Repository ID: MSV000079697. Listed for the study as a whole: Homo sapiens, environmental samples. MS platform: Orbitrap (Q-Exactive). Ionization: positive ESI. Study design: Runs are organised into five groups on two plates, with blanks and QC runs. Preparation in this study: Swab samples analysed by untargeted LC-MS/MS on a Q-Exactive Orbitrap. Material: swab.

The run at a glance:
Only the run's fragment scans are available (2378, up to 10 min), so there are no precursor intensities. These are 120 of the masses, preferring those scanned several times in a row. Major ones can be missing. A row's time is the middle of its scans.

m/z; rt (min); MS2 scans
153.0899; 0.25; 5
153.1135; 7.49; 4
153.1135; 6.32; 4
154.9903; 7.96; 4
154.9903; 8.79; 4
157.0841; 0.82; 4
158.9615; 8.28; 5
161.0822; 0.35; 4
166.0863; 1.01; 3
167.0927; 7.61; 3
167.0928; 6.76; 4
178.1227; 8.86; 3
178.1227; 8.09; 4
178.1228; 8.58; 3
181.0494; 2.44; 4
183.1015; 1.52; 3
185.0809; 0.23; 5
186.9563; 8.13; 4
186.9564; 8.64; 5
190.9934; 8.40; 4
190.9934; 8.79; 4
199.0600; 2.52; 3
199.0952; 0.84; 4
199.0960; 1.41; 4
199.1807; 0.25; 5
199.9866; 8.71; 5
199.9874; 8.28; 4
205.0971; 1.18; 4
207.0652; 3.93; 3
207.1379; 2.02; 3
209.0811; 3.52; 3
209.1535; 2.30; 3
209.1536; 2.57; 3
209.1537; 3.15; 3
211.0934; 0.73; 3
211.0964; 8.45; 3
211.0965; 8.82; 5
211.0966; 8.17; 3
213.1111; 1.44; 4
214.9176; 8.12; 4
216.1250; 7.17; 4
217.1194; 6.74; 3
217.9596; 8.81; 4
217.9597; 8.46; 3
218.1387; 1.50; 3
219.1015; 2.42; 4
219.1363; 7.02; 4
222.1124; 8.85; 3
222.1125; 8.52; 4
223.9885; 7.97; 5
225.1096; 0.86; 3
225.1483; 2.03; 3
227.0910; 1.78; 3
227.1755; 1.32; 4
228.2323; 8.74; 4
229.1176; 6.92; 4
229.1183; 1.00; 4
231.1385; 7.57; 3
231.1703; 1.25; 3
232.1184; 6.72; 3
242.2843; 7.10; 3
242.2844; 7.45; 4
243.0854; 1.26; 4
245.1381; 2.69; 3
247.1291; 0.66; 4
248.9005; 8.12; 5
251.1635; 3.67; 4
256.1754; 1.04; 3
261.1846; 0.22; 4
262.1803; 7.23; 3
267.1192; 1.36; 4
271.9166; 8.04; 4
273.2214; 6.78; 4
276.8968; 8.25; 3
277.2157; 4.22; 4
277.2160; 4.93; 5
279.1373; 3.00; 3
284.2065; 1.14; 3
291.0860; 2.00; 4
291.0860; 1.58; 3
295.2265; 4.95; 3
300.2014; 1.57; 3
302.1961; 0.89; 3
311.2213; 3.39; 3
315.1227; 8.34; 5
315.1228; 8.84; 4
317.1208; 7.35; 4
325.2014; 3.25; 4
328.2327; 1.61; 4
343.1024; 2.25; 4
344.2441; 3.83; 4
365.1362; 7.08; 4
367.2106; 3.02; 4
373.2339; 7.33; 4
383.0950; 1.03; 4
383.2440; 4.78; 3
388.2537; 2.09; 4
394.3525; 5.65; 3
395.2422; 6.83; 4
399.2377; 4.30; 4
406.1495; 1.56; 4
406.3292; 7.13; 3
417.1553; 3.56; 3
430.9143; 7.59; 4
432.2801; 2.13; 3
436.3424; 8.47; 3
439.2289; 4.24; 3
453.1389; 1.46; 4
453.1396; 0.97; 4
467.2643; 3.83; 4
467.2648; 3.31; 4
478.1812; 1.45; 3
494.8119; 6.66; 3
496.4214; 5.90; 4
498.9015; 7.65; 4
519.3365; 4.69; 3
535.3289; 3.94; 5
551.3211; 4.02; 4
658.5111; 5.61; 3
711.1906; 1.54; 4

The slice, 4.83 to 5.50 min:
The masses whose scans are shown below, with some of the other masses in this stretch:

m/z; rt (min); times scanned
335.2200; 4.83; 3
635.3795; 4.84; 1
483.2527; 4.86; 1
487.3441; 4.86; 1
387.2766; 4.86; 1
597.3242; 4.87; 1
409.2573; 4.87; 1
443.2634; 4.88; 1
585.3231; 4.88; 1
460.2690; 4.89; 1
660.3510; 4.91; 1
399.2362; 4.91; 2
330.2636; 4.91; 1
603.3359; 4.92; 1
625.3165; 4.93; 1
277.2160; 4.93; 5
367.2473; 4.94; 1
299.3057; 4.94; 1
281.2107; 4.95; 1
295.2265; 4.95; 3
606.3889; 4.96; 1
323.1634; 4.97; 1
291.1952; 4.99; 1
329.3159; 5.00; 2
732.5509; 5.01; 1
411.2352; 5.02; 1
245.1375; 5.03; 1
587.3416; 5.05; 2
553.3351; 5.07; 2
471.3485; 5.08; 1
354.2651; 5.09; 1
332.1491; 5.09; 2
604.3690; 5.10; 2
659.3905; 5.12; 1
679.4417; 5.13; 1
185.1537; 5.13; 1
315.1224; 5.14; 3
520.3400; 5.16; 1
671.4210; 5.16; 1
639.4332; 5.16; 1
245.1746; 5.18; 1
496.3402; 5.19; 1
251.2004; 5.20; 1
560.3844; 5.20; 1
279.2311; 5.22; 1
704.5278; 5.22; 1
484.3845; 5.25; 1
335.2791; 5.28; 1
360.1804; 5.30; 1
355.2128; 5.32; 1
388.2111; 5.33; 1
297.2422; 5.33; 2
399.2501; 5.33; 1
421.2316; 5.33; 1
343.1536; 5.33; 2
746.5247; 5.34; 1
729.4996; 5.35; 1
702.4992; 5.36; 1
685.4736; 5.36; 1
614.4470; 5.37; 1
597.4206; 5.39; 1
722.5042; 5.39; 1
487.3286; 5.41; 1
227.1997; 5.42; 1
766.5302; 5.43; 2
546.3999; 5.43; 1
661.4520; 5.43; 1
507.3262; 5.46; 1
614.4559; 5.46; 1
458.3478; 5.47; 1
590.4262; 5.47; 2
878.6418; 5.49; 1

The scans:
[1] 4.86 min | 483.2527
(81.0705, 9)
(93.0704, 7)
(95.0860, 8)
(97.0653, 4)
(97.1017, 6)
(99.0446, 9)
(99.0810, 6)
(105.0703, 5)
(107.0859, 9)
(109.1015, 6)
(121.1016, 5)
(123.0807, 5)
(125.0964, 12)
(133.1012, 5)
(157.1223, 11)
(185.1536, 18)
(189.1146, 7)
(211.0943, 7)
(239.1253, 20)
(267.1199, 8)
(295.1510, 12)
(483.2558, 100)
Ion formula probably C23H40NaO9+.
Peak assignments: 483.2558 C23H40NaO9+ precursor; 295.1510 C14H24NaO5+; 267.1199 C12H20NaO5+; 239.1253 C11H20NaO4+; 211.0943 C9H16NaO4+; 185.1536 C11H21O2+; 157.1223 C9H17O2+; 133.1012 C10H13+; 121.1016 C9H13+; 109.1015 C8H13+; 107.0859 C8H11+; 105.0703 C8H9+; 99.0810 C6H11O+; 99.0446 C5H7O2+; 97.1017 C7H13+; 97.0653 C6H9O+; 95.0860 C7H11+; 93.0704 C7H9+; 81.0705 C6H9+

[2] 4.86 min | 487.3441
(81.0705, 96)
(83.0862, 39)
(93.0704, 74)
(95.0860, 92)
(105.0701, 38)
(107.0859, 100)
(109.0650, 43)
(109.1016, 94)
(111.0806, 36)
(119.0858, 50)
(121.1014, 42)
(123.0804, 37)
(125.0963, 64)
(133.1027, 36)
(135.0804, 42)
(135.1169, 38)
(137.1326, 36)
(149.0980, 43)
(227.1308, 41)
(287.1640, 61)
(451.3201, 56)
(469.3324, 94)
Ion formula probably C30H47O5+. A better scan would help confirm this.
Peak assignments: 469.3324 C30H45O4+; 451.3201 C30H43O3+; 287.1640 C18H23O3+; 137.1326 C10H17+; 135.1169 C10H15+; 135.0804 C9H11O+; 121.1014 C9H13+; 119.0858 C9H11+; 111.0806 C7H11O+; 109.1016 C8H13+; 109.0650 C7H9O+; 107.0859 C8H11+; 105.0701 C8H9+; 95.0860 C7H11+; 93.0704 C7H9+; 83.0862 C6H11+; 81.0705 C6H9+

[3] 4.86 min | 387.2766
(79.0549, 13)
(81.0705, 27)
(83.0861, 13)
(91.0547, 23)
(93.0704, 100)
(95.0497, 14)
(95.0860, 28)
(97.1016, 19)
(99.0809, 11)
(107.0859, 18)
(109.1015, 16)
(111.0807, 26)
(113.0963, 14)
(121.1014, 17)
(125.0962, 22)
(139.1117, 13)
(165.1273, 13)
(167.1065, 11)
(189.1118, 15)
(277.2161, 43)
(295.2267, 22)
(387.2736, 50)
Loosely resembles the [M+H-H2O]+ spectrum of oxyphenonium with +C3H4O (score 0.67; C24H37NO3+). Ranked ion formulas (unconfirmed): C22H35N4O2+, score 0.34. By mass alone: 121.1014 C9H13+, 113.0963 C7H13O+, 111.0807 C7H11O+, 109.1015 C8H13+, 107.0859 C8H11+, 99.0809 C6H11O+, 97.1016 C7H13+, 95.0860 C7H11+, 95.0497 C6H7O+, 93.0704 C7H9+, 91.0547 C7H7+, 83.0861 C6H11+, 81.0705 C6H9+, 79.0549 C6H7+. Possible markers: 91.0547 (benzyl or tropylium).

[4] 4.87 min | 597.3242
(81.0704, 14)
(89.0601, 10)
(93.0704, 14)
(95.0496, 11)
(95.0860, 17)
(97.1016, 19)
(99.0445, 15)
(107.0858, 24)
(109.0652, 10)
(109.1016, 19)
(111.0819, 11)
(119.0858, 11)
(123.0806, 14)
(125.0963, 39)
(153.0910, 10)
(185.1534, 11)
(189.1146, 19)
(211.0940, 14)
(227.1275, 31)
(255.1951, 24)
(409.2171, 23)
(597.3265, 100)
Ion formula probably C29H50NaO11+.
Peak assignments: 597.3265 C29H50NaO11+ precursor; 255.1951 C15H27O3+; 227.1275 C12H19O4+; 211.0940 C9H16NaO4+; 185.1534 C11H21O2+; 153.0910 C9H13O2+; 119.0858 C9H11+; 109.1016 C8H13+; 109.0652 C7H9O+; 107.0858 C8H11+; 99.0445 C5H7O2+; 97.1016 C7H13+; 95.0860 C7H11+; 95.0496 C6H7O+; 93.0704 C7H9+; 89.0601 C4H9O2+; 81.0704 C6H9+

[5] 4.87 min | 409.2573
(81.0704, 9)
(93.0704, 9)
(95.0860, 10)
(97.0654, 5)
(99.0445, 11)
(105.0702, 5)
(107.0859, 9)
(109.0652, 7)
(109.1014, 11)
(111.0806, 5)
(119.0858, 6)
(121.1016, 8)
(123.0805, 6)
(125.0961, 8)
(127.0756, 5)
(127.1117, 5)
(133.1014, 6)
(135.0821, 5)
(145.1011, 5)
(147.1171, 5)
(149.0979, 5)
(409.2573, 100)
Ion formula probably C23H37O6+. The call may need more than this one scan.
Peak assignments: 409.2573 C23H37O6+ precursor; 147.1171 C11H15+; 145.1011 C11H13+; 133.1014 C10H13+; 127.1117 C8H15O+; 127.0756 C7H11O2+; 121.1016 C9H13+; 119.0858 C9H11+; 111.0806 C7H11O+; 109.1014 C8H13+; 109.0652 C7H9O+; 107.0859 C8H11+; 105.0702 C8H9+; 99.0445 C5H7O2+; 97.0654 C6H9O+; 95.0860 C7H11+; 93.0704 C7H9+; 81.0704 C6H9+

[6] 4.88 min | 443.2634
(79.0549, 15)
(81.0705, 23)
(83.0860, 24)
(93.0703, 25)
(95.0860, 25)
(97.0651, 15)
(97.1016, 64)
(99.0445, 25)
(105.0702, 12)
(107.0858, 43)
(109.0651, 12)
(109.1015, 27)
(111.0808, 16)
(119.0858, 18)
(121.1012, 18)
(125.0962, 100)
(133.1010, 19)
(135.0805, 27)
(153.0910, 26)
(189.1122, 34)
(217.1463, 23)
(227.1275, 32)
Composition C23H39O8+; not identified further.
Peak assignments: 227.1275 C12H19O4+; 189.1122 C9H17O4+; 153.0910 C9H13O2+; 135.0805 C9H11O+; 133.1010 C10H13+; 121.1012 C9H13+; 119.0858 C9H11+; 111.0808 C7H11O+; 109.1015 C8H13+; 109.0651 C7H9O+; 107.0858 C8H11+; 105.0702 C8H9+; 99.0445 C5H7O2+; 97.1016 C7H13+; 97.0651 C6H9O+; 95.0860 C7H11+; 93.0703 C7H9+; 83.0860 C6H11+; 81.0705 C6H9+; 79.0549 C6H7+

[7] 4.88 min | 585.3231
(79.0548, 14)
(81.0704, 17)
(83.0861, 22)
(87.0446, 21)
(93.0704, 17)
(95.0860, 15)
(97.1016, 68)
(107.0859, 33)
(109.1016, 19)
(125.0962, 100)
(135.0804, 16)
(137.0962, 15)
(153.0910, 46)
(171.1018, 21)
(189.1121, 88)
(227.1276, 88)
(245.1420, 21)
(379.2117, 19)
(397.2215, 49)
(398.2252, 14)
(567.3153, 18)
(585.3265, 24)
Ion formula probably C30H49O11+.
Peak assignments: 585.3265 C30H49O11+ precursor; 567.3153 C30H47O10+; 397.2215 C21H33O7+; 379.2117 C21H31O6+; 227.1276 C12H19O4+; 189.1121 C9H17O4+; 171.1018 C9H15O3+; 153.0910 C9H13O2+; 137.0962 C9H13O+; 135.0804 C9H11O+; 109.1016 C8H13+; 107.0859 C8H11+; 97.1016 C7H13+; 95.0860 C7H11+; 93.0704 C7H9+; 87.0446 C4H7O2+; 83.0861 C6H11+; 81.0704 C6H9+; 79.0548 C6H7+

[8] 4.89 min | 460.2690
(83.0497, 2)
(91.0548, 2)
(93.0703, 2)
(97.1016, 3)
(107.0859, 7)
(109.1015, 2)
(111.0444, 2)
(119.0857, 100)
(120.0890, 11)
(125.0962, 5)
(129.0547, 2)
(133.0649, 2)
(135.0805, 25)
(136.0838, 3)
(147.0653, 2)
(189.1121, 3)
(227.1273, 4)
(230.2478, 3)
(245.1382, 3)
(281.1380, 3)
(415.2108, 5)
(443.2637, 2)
Ion formula probably C26H38NO6+. A better scan would help confirm this.
Peak assignments: 415.2108 C24H31O6+; 227.1273 C12H19O4+; 135.0805 C9H11O+; 119.0857 C9H11+; 107.0859 C8H11+

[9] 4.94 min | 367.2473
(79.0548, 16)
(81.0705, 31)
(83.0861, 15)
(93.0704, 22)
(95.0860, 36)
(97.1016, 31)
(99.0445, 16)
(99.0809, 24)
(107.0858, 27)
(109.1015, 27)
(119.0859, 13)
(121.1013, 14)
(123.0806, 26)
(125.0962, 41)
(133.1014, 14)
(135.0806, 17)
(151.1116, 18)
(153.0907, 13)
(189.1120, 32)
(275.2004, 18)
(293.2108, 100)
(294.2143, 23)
Ion formula probably C21H35O5+.
Peak assignments: 293.2108 C18H29O3+; 275.2004 C18H27O2+; 189.1120 C9H17O4+; 153.0907 C9H13O2+; 151.1116 C10H15O+; 135.0806 C9H11O+; 133.1014 C10H13+; 121.1013 C9H13+; 119.0859 C9H11+; 109.1015 C8H13+; 107.0858 C8H11+; 99.0809 C6H11O+; 99.0445 C5H7O2+; 97.1016 C7H13+; 95.0860 C7H11+; 93.0704 C7H9+; 83.0861 C6H11+; 81.0705 C6H9+; 79.0548 C6H7+

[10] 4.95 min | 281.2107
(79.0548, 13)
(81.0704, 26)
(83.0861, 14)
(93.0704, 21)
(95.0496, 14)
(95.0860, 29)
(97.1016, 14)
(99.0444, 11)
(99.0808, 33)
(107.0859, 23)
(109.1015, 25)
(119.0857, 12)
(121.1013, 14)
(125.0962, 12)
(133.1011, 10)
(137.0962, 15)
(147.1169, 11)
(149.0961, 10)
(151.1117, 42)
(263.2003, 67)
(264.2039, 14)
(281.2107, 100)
Ion C17H29O3+, likely [M+H]+ of C17H28O3; structure open.
Peak assignments: 281.2107 C17H29O3+ precursor; 263.2003 C17H27O2+; 151.1117 C10H15O+; 149.0961 C10H13O+; 147.1169 C11H15+; 137.0962 C9H13O+; 133.1011 C10H13+; 121.1013 C9H13+; 119.0857 C9H11+; 109.1015 C8H13+; 107.0859 C8H11+; 99.0808 C6H11O+; 99.0444 C5H7O2+; 97.1016 C7H13+; 95.0860 C7H11+; 95.0496 C6H7O+; 93.0704 C7H9+; 83.0861 C6H11+; 81.0704 C6H9+; 79.0548 C6H7+

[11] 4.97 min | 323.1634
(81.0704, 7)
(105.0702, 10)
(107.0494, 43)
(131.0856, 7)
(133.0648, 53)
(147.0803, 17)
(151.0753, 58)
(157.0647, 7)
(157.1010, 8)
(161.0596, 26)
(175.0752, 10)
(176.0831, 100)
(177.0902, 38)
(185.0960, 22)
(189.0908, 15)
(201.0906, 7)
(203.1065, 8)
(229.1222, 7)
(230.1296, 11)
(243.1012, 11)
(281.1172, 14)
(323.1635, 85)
Precursor ion composition C21H23O3+; no structure assigned.
Peak assignments: 323.1635 C21H23O3+ precursor; 281.1172 C18H17O3+; 243.1012 C15H15O3+; 230.1296 C15H18O2+•; 229.1222 C15H17O2+; 203.1065 C13H15O2+; 201.0906 C13H13O2+; 189.0908 C12H13O2+; 185.0960 C13H13O+; 177.0902 C11H13O2+; 176.0831 C11H12O2+•; 175.0752 C11H11O2+; 161.0596 C10H9O2+; 157.1010 C12H13+; 157.0647 C11H9O+; 151.0753 C9H11O2+; 147.0803 C10H11O+; 133.0648 C9H9O+; 131.0856 C10H11+; 107.0494 C7H7O+; 105.0702 C8H9+; 81.0704 C6H9+

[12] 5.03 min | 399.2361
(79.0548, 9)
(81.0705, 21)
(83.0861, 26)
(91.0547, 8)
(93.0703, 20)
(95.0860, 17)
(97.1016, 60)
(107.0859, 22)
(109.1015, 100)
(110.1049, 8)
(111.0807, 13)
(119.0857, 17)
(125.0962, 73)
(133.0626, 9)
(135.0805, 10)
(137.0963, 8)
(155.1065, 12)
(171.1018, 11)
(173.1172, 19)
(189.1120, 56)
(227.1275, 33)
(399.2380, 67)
Composition C21H35O7+; not identified further. May be an in-source fragment.
Peak assignments: 399.2380 C21H35O7+ precursor; 227.1275 C12H19O4+; 189.1120 C9H17O4+; 173.1172 C9H17O3+; 171.1018 C9H15O3+; 155.1065 C9H15O2+; 137.0963 C9H13O+; 135.0805 C9H11O+; 119.0857 C9H11+; 111.0807 C7H11O+; 109.1015 C8H13+; 107.0859 C8H11+; 97.1016 C7H13+; 95.0860 C7H11+; 93.0703 C7H9+; 91.0547 C7H7+; 83.0861 C6H11+; 81.0705 C6H9+; 79.0548 C6H7+

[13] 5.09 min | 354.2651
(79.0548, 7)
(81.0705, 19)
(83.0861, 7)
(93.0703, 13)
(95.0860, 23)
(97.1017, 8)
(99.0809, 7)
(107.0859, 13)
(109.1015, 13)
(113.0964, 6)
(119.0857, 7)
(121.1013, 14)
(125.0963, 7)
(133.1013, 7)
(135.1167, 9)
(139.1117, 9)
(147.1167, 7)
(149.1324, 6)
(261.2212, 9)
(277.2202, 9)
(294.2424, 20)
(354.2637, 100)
Composition C20H36NO4+; not identified further.
Peak assignments: 354.2637 C20H36NO4+ precursor; 294.2424 C18H32NO2+; 261.2212 C18H29O+; 149.1324 C11H17+; 147.1167 C11H15+; 139.1117 C9H15O+; 135.1167 C10H15+; 133.1013 C10H13+; 121.1013 C9H13+; 119.0857 C9H11+; 113.0964 C7H13O+; 109.1015 C8H13+; 107.0859 C8H11+; 99.0809 C6H11O+; 97.1017 C7H13+; 95.0860 C7H11+; 93.0703 C7H9+; 83.0861 C6H11+; 81.0705 C6H9+; 79.0548 C6H7+

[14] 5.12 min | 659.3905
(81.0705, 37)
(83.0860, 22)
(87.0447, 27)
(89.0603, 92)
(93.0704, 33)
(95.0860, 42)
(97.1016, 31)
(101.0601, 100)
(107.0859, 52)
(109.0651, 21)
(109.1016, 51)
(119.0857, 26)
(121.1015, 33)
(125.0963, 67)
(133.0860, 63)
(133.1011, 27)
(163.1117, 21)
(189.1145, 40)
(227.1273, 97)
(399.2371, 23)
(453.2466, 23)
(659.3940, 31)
Ranked ion formulas (unconfirmed): C36H55N2O9+, score 0.09. By mass alone: 133.1011 C10H13+, 133.0860 C6H13O3+, 121.1015 C9H13+, 119.0857 C9H11+, 109.1016 C8H13+, 109.0651 C7H9O+, 107.0859 C8H11+, 101.0601 C5H9O2+, 97.1016 C7H13+, 95.0860 C7H11+, 93.0704 C7H9+, 89.0603 C4H9O2+, 87.0447 C4H7O2+, 83.0860 C6H11+, 81.0705 C6H9+. Possible markers: 133.0860 (polyethylene glycol unit), 89.0603 (polyethylene glycol unit).

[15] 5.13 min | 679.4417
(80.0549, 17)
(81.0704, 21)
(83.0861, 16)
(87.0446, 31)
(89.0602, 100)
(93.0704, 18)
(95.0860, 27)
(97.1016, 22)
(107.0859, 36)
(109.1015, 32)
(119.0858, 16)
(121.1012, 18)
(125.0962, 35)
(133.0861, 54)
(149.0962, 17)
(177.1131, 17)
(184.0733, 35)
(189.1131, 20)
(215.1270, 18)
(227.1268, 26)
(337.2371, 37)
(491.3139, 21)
Ranked ion formulas (unconfirmed): C38H63O10+, score 0.73. Top candidate: [M+H]+ of C38H62O10. Under C38H63O10+: assigned product ions: 337.2371 C20H33O4+, 227.1268 C12H19O4+, 215.1270 C11H19O4+, 189.1131 C9H17O4+, 149.0962 C10H13O+, 121.1012 C9H13+, 119.0858 C9H11+, 109.1015 C8H13+, 107.0859 C8H11+, 97.1016 C7H13+, 95.0860 C7H11+, 93.0704 C7H9+, 87.0446 C4H7O2+, 83.0861 C6H11+, 81.0704 C6H9+.

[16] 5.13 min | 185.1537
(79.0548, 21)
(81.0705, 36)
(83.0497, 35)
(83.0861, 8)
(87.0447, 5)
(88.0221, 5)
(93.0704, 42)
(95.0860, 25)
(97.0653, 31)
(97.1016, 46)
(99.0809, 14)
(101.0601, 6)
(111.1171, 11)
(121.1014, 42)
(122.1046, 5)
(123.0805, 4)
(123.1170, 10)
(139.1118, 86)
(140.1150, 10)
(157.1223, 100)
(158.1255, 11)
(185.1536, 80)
Composition C11H21O2+; not identified further.
Peak assignments: 185.1536 C11H21O2+ precursor; 157.1223 C9H17O2+; 139.1118 C9H15O+; 123.1170 C9H15+; 121.1014 C9H13+; 111.1171 C8H15+; 101.0601 C5H9O2+; 99.0809 C6H11O+; 97.1016 C7H13+; 97.0653 C6H9O+; 95.0860 C7H11+; 93.0704 C7H9+; 87.0447 C4H7O2+; 83.0861 C6H11+; 83.0497 C5H7O+; 81.0705 C6H9+; 79.0548 C6H7+

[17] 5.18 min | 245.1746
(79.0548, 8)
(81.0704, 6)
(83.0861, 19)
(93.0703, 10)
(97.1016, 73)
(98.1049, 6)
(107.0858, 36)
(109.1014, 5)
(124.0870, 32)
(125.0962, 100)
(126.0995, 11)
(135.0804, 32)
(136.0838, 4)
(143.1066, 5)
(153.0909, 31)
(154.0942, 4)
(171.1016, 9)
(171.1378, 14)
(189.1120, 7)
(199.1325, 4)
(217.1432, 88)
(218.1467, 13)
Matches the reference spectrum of Diethyl azelate. Formula C13H24O4, ion [M+H]+, structure CCOC(=O)CCCCCCCC(=O)OCC. Stereochemistry is not determined.
Peak assignments: 217.1432 C11H21O4+; 199.1325 C11H19O3+; 171.1378 C10H19O2+ (piece *CCCCCCCC(=O)OCC); 171.1016 C9H15O3+; 143.1066 C8H15O2+ (piece *CCCCCC(=O)OCC); 109.1014 C8H13+; 107.0858 C8H11+; 97.1016 C7H13+; 93.0703 C7H9+; 83.0861 C6H11+; 81.0704 C6H9+

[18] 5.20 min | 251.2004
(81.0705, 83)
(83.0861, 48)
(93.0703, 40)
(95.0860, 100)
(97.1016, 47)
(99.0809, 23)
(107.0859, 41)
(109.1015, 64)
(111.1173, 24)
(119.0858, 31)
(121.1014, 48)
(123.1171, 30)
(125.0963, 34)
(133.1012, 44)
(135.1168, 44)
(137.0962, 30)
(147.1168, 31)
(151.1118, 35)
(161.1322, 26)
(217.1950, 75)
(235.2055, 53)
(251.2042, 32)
Composition C16H27O2+; not identified further.
Peak assignments: 161.1322 C12H17+; 151.1118 C10H15O+; 147.1168 C11H15+; 137.0962 C9H13O+; 135.1168 C10H15+; 133.1012 C10H13+; 123.1171 C9H15+; 121.1014 C9H13+; 119.0858 C9H11+; 111.1173 C8H15+; 109.1015 C8H13+; 107.0859 C8H11+; 99.0809 C6H11O+; 97.1016 C7H13+; 95.0860 C7H11+; 93.0703 C7H9+; 83.0861 C6H11+; 81.0705 C6H9+

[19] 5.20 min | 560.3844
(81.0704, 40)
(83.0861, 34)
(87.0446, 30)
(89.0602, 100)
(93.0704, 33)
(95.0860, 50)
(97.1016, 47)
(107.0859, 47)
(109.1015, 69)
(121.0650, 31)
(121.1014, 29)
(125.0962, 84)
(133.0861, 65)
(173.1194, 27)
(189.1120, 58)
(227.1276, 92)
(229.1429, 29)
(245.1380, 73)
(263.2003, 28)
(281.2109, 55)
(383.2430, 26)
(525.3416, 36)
By mass alone: 133.0861 C6H13O3+, 121.1014 C9H13+, 121.0650 C8H9O+, 109.1015 C8H13+, 107.0859 C8H11+, 97.1016 C7H13+, 95.0860 C7H11+, 93.0704 C7H9+, 89.0602 C4H9O2+, 87.0446 C4H7O2+, 83.0861 C6H11+, 81.0704 C6H9+. Possible markers: 133.0861 (polyethylene glycol unit), 89.0602 (polyethylene glycol unit).

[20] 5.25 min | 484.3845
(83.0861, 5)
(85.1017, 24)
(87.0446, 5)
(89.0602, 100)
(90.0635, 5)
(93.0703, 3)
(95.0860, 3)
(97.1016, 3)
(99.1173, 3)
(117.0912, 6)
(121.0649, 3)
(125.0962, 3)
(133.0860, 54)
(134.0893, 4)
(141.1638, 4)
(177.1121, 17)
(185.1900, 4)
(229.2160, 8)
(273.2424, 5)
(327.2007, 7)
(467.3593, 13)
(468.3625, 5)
Ion C24H54NO8+, likely [M+NH4]+ of C24H50O8; structure open.
Chance of each structure for C24H50O8 [M+NH4]+: 63% CCCCCCCCCCOCCOCCOCCOCCOCCOCCOCCO; 37% none of these
Peak assignments: 467.3593 C24H51O8+; 327.2007 C14H31O8+; 229.2160 C14H29O2+; 177.1121 C8H17O4+; 133.0860 C6H13O3+; 117.0912 C6H13O2+; 89.0602 C4H9O2+; 87.0446 C4H7O2+; 85.1017 C6H13+; 83.0861 C6H11+

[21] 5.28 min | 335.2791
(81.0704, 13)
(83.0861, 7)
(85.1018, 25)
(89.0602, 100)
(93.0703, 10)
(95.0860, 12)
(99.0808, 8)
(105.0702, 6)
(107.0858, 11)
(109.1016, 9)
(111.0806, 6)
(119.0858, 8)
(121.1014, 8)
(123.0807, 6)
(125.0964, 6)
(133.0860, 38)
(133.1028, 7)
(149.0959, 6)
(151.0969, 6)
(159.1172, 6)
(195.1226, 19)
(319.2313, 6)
Ion C18H39O5+, likely [M+H]+ of C18H38O5; structure open.
Peak assignments: 195.1226 C8H19O5+; 159.1172 C12H15+; 151.0969 C6H15O4+; 149.0959 C10H13O+; 121.1014 C9H13+; 119.0858 C9H11+; 111.0806 C7H11O+; 109.1016 C8H13+; 107.0858 C8H11+; 105.0702 C8H9+; 99.0808 C6H11O+; 95.0860 C7H11+; 93.0703 C7H9+; 85.1018 C6H13+; 83.0861 C6H11+; 81.0704 C6H9+

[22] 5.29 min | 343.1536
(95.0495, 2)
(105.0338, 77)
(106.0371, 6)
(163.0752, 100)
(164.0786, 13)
Composition C20H23O5+; not identified further. May be an in-source fragment.
Peak assignments: 163.0752 C10H11O2+; 105.0338 C7H5O+

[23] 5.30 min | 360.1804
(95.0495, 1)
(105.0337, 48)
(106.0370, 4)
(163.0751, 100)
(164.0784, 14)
[M+NH4]+ of C20H22O5; best candidate, uncertain: Di(propylene glycol) dibenzoate, CC(COCC(C)OC(=O)c1ccccc1)OC(=O)c1ccccc1.
Chance of each structure for C20H22O5 [M+NH4]+: 63% Di(propylene glycol) dibenzoate, CC(COCC(C)OC(=O)c1ccccc1)OC(=O)c1ccccc1; 14% 2-(2-benzoyloxypropoxy)propyl benzoate, CC(COC(=O)c1ccccc1)OCC(C)OC(=O)c1ccccc1; 6% 2-(1-benzoyloxypropan-2-yloxy)propyl benzoate, CC(COC(=O)c1ccccc1)OC(C)COC(=O)c1ccccc1; 4% 3-(3-benzoyloxypropoxy)propyl benzoate, O=C(OCCCOCCCOC(=O)c1ccccc1)c1ccccc1; 13% none of these
Peak assignments: 163.0751 C10H11O2+; 105.0337 C7H5O+

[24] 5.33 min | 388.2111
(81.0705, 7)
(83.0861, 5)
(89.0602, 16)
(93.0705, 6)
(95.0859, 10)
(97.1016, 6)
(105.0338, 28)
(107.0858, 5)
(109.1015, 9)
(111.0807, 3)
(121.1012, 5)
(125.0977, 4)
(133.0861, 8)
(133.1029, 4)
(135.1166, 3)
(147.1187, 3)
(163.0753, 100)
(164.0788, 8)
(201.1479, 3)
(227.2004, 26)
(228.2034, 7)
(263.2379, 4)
Composition C22H30NO5+; not identified further.
Peak assignments: 163.0753 C10H11O2+; 121.1012 C9H13+; 109.1015 C8H13+; 107.0858 C8H11+; 105.0338 C7H5O+; 97.1016 C7H13+; 95.0859 C7H11+; 93.0705 C7H9+; 83.0861 C6H11+; 81.0705 C6H9+

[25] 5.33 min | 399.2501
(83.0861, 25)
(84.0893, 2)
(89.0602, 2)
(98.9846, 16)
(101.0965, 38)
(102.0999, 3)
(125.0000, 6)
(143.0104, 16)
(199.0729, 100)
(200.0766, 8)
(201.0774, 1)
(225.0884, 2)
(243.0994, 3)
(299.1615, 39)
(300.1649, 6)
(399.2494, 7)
Putatively Tri(butoxyethyl)phosphate (C18H39O7P, [M+H]+): CCCCOCCOP(=O)(OCCOCCCC)OCCOCCCC.
Peak assignments: 399.2494 C18H40O7P+ precursor; 299.1615 C12H28O6P+ (piece *OP(=O)(OCCOCCCC)OCCOCCCC); 243.0994 C8H20O6P+; 225.0884 C8H18O5P+; 199.0729 C6H16O5P+; 143.0104 C2H8O5P+; 125.0000 C2H6O4P+; 101.0965 C6H13O+ (piece *CCOCCCC); 98.9846 H4O4P+; 83.0861 C6H11+

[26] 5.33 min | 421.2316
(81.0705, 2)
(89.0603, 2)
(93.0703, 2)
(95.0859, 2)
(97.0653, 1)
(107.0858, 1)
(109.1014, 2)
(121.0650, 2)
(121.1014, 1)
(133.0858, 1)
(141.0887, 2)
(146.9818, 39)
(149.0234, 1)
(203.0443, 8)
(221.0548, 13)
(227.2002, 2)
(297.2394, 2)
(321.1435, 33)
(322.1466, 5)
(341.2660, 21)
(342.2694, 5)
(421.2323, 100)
Appears at about the same time as scan 25, and together they fit one molecule, C18H39O7P, as [M+H]+ there and [M+Na]+ here. Tentative: Tri(butoxyethyl)phosphate (C18H39O7P, [M+Na]+), CCCCOCCOP(=O)(OCCOCCCC)OCCOCCCC, or a close isomer.
Peak assignments: 421.2323 C18H39NaO7P+ precursor; 321.1435 C12H27NaO6P+; 221.0548 C6H15NaO5P+; 203.0443 C6H13NaO4P+; 146.9818 C2H5NaO4P+; 141.0887 C6H14NaO2+

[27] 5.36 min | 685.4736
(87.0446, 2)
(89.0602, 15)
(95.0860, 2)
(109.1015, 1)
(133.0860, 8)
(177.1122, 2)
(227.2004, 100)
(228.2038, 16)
Likely CCCCCCCCCCCC(=O)OCCOCCOCCOCCOCCOCCOCCOCCOCCOCCOCCO or a close isomer (C34H68O13, [M+H]+). Likely class: Fatty Acyls.
Peak assignments: 227.2004 C14H27O2+; 133.0860 C6H13O3+; 89.0602 C4H9O2+

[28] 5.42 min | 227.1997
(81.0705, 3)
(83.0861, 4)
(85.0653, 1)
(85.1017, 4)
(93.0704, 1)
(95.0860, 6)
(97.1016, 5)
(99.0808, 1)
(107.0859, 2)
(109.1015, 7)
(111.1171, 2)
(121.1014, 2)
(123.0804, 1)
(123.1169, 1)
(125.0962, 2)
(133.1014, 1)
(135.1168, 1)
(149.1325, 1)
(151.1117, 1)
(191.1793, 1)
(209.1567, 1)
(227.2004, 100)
Composition C14H27O2+; not identified further. May be an in-source fragment.
Peak assignments: 227.2004 C14H27O2+ precursor; 191.1793 C14H23+; 149.1325 C11H17+; 123.1169 C9H15+; 121.1014 C9H13+; 111.1171 C8H15+; 109.1015 C8H13+; 107.0859 C8H11+; 99.0808 C6H11O+; 97.1016 C7H13+; 95.0860 C7H11+; 93.0704 C7H9+; 85.1017 C6H13+; 85.0653 C5H9O+; 83.0861 C6H11+; 81.0705 C6H9+

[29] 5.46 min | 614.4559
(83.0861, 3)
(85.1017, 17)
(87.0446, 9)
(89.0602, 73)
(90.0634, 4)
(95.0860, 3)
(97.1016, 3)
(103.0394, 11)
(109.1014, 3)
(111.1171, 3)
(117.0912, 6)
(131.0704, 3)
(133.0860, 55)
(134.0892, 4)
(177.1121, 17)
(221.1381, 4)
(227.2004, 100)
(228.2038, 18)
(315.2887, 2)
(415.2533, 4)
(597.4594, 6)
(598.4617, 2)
By mass alone: 117.0912 C6H13O2+, 103.0394 C4H7O3+, 89.0602 C4H9O2+, 87.0446 C4H7O2+, 85.1017 C6H13+. Possible markers: 89.0602 (polyethylene glycol unit).

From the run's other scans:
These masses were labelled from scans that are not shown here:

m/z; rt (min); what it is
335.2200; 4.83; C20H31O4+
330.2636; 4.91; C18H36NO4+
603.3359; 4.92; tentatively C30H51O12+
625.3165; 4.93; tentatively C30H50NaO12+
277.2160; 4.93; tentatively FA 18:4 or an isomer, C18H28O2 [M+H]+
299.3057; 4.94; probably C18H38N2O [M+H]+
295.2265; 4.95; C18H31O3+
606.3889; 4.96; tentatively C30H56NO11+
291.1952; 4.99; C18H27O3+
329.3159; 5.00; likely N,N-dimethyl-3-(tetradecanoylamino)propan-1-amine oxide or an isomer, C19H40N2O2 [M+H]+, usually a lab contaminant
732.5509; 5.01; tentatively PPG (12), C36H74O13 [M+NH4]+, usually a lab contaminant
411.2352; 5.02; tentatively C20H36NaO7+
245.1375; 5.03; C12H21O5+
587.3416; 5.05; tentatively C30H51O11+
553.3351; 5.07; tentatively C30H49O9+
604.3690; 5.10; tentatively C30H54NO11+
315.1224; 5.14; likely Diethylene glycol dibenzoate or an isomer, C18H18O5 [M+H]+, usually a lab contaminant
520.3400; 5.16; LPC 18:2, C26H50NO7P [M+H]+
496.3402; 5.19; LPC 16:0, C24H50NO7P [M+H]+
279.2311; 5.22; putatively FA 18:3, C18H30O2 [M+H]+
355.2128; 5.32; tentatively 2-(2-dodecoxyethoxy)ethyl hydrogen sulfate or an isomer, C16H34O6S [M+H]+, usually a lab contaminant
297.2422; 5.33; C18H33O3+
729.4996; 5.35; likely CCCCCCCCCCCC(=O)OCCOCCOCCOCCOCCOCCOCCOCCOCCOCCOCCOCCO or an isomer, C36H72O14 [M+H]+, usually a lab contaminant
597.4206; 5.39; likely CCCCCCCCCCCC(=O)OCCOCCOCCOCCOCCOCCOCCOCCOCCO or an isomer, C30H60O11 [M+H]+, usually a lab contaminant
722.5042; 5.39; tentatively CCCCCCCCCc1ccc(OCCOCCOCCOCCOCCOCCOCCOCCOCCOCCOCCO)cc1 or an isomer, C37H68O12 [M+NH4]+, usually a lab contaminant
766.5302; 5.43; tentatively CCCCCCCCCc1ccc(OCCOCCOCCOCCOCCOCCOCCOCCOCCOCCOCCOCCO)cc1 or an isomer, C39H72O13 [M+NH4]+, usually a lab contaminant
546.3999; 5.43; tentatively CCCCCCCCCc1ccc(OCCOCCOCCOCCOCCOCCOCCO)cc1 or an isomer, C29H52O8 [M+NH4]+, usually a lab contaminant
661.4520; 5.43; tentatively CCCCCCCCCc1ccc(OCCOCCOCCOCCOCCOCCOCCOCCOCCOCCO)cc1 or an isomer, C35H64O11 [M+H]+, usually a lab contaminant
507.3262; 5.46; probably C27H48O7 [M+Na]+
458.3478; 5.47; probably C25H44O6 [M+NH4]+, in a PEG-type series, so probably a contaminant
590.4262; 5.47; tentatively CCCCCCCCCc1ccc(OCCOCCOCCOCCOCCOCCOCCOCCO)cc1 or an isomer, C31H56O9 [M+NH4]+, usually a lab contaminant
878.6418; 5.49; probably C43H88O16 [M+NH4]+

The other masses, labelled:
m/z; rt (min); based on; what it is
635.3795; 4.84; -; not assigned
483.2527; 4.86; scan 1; tentatively C23H40NaO9+
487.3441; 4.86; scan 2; tentatively C30H47O5+
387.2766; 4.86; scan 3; not assigned
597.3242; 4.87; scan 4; tentatively C29H50NaO11+
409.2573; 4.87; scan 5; tentatively C23H37O6+
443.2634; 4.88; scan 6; C23H39O8+
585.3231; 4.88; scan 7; tentatively C30H49O11+
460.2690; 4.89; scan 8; tentatively C26H38NO6+
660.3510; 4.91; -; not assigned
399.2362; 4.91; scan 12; C21H35O7+
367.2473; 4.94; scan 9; tentatively C21H35O5+
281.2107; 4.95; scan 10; probably C17H28O3 [M+H]+
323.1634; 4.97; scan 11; C21H23O3+
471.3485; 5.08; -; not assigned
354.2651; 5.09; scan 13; C20H36NO4+
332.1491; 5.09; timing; probably [M+NH4]+ of the molecule that gives 315.1224 (likely Diethylene glycol dibenzoate or an isomer), usually a lab contaminant
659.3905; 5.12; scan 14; not assigned
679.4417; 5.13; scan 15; not assigned
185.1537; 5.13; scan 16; C11H21O2+
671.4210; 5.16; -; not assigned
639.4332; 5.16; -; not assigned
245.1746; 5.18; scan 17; putatively Diethyl azelate, C13H24O4 [M+H]+, usually a lab contaminant
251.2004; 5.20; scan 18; C16H27O2+
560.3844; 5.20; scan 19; not assigned
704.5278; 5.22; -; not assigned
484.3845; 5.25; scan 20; probably C24H50O8 [M+NH4]+
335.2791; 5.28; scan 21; probably C18H38O5 [M+H]+
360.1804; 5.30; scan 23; tentatively Di(propylene glycol) dibenzoate, C20H22O5 [M+NH4]+, usually a lab contaminant
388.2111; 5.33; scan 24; C22H30NO5+
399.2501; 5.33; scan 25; putatively Tri(butoxyethyl)phosphate, C18H39O7P [M+H]+, usually a lab contaminant
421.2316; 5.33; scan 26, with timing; probably [M+Na]+ of the molecule that gives 399.2501 (putatively Tri(butoxyethyl)phosphate), usually a lab contaminant
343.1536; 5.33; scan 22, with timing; probably [M+H]+ of the molecule that gives 360.1804 (tentatively Di(propylene glycol) dibenzoate), usually a lab contaminant
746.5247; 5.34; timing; probably [M+NH4]+ of the molecule that gives 729.4996 (C36H72O14), usually a lab contaminant
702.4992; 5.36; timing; probably [M+NH4]+ of the molecule that gives 685.4736 (C34H68O13), usually a lab contaminant
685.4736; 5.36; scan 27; likely CCCCCCCCCCCC(=O)OCCOCCOCCOCCOCCOCCOCCOCCOCCOCCOCCO or an isomer, C34H68O13 [M+H]+, usually a lab contaminant
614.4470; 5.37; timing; probably [M+NH4]+ of the molecule that gives 597.4206 (likely CCCCCCCCCCCC(=O)OCCOCCOCCOCCOCCOCCOCCOCCOCCO or an isomer), usually a lab contaminant
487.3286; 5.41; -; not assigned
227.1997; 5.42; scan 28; C14H27O2+
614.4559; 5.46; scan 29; not assigned

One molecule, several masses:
- At 5.14 min, 2 masses probably come from one molecule, likely Diethylene glycol dibenzoate or an isomer (C18H18O5), usually a lab contaminant: 315.1224 [M+H]+ and 332.1491 [M+NH4]+.
- At 5.30 min, 2 masses probably come from one molecule, tentatively Di(propylene glycol) dibenzoate (C20H22O5), usually a lab contaminant: 360.1804 [M+NH4]+ and 343.1536 [M+H]+.
- At 5.33 min, 2 masses probably come from one molecule, putatively Tri(butoxyethyl)phosphate (C18H39O7P), usually a lab contaminant: 399.2501 [M+H]+ and 421.2316 [M+Na]+.
- At 5.35 min, 2 masses probably come from one molecule, likely CCCCCCCCCCCC(=O)OCCOCCOCCOCCOCCOCCOCCOCCOCCOCCOCCOCCO or an isomer (C36H72O14), usually a lab contaminant: 729.4996 [M+H]+ and 746.5247 [M+NH4]+.
- At 5.36 min, 2 masses probably come from one molecule, likely CCCCCCCCCCCC(=O)OCCOCCOCCOCCOCCOCCOCCOCCOCCOCCOCCO or an isomer (C34H68O13), usually a lab contaminant: 685.4736 [M+H]+ and 702.4992 [M+NH4]+.
- At 5.39 min, 2 masses probably come from one molecule, likely CCCCCCCCCCCC(=O)OCCOCCOCCOCCOCCOCCOCCOCCOCCO or an isomer (C30H60O11), usually a lab contaminant: 597.4206 [M+H]+ and 614.4470 [M+NH4]+.